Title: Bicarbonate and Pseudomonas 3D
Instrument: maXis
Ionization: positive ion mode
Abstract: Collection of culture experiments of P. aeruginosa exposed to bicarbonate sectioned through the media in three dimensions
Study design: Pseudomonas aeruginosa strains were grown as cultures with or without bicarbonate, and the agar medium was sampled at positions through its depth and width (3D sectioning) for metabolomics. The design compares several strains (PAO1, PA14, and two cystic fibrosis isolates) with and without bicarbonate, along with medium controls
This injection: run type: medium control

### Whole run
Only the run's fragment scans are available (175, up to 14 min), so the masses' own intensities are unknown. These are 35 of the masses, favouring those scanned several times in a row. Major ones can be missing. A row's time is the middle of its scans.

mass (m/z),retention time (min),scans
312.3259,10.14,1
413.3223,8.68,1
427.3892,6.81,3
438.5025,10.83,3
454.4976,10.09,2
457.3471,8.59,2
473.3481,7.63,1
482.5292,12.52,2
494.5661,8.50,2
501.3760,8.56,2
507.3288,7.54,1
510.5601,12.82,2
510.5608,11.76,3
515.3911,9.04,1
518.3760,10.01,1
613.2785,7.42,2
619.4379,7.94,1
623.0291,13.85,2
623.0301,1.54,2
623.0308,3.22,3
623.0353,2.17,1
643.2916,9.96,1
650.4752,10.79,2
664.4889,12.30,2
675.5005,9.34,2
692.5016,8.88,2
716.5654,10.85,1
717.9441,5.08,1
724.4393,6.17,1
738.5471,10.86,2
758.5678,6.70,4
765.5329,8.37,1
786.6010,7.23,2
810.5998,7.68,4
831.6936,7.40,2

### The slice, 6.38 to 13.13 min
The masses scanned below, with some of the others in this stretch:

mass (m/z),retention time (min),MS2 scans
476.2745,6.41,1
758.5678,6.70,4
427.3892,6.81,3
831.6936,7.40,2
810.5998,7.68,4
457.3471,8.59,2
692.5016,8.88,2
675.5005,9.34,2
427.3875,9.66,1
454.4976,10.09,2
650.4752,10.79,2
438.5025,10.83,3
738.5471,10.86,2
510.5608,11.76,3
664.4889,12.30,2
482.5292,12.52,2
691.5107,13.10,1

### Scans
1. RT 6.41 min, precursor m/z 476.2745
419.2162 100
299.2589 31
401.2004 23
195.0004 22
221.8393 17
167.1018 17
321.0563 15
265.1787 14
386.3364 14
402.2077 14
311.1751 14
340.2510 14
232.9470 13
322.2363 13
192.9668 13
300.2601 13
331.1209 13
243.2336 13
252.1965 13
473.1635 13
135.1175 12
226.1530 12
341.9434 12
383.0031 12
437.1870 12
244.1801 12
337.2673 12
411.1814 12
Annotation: Ion formula probably C21H44NNaO7P+.

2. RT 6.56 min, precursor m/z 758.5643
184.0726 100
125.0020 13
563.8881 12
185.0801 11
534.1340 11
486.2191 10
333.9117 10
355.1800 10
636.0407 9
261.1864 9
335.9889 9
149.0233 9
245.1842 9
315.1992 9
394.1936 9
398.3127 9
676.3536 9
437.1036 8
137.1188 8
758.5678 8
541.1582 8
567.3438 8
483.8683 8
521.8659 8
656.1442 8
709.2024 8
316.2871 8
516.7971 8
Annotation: Tentatively the lipid PC 34:2 (C42H80NO8P, [M+H]+).
Peaks: 149.0233 C8H5O3+; 184.0726 C5H15NO4P+; 185.0801 C9H13O4+; 261.1864 C17H25O2+; 758.5678 C42H81NO8P+ (precursor)

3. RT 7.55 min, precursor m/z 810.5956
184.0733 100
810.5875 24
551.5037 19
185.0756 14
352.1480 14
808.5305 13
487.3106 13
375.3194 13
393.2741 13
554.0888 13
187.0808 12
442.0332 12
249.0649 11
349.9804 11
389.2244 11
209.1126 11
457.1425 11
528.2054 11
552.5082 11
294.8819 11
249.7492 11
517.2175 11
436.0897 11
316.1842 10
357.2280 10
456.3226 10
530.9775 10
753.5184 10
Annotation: Ion formula probably C46H85NO8P+. This scan alone may not settle the call.

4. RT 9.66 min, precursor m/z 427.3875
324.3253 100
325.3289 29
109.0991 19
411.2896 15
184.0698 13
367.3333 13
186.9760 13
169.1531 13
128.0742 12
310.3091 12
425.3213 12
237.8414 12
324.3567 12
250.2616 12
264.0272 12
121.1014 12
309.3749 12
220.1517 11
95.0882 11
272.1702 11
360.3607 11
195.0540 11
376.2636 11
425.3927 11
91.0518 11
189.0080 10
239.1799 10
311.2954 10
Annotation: Ion formula probably C25H51N2O3+. Much of the strong signal is not assigned to this ion.

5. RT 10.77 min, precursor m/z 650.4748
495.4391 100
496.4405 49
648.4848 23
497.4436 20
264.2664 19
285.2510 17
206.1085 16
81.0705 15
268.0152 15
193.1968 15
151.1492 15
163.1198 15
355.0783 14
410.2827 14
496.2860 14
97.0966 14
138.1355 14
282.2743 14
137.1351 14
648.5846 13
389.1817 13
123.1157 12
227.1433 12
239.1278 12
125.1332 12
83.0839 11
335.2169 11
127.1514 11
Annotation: Ion formula probably C34H69NO8P+.

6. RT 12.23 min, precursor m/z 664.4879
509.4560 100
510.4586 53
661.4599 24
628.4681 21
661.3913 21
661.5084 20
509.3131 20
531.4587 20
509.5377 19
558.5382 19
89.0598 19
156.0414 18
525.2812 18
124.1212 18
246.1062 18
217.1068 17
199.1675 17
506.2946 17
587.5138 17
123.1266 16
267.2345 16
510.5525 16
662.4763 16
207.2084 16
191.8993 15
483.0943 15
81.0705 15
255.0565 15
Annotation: Ion formula probably C35H71NO8P+. This scan alone may not settle the call.

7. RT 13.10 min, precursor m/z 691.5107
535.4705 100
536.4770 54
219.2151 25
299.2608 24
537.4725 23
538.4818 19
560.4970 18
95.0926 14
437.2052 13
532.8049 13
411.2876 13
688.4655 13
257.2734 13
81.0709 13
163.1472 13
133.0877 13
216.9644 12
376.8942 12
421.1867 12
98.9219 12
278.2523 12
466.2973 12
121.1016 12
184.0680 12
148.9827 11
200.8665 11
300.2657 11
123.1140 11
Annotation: Fragments with one fitting formula: 121.1016 C9H13+, 81.0709 C6H9+. No formula scored well. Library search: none.

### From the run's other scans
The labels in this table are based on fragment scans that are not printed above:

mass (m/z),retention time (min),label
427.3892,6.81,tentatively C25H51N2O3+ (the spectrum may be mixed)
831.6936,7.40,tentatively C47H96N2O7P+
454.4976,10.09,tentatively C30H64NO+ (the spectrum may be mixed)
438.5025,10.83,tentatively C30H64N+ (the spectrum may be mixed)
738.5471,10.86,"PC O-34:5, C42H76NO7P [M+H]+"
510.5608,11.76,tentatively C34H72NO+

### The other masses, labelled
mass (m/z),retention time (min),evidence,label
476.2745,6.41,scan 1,tentatively C21H44NNaO7P+
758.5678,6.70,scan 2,"tentatively PC 34:2, C42H80NO8P [M+H]+"
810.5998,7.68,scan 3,tentatively C46H85NO8P+
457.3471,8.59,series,"probably a PEG-type polymer or detergent, one of a series with steps of C2H4O"
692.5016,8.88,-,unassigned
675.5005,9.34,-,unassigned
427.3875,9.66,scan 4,tentatively C25H51N2O3+ (the spectrum may be mixed)
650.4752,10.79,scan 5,tentatively C34H69NO8P+
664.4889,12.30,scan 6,tentatively C35H71NO8P+
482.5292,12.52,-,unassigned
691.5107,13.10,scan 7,unassigned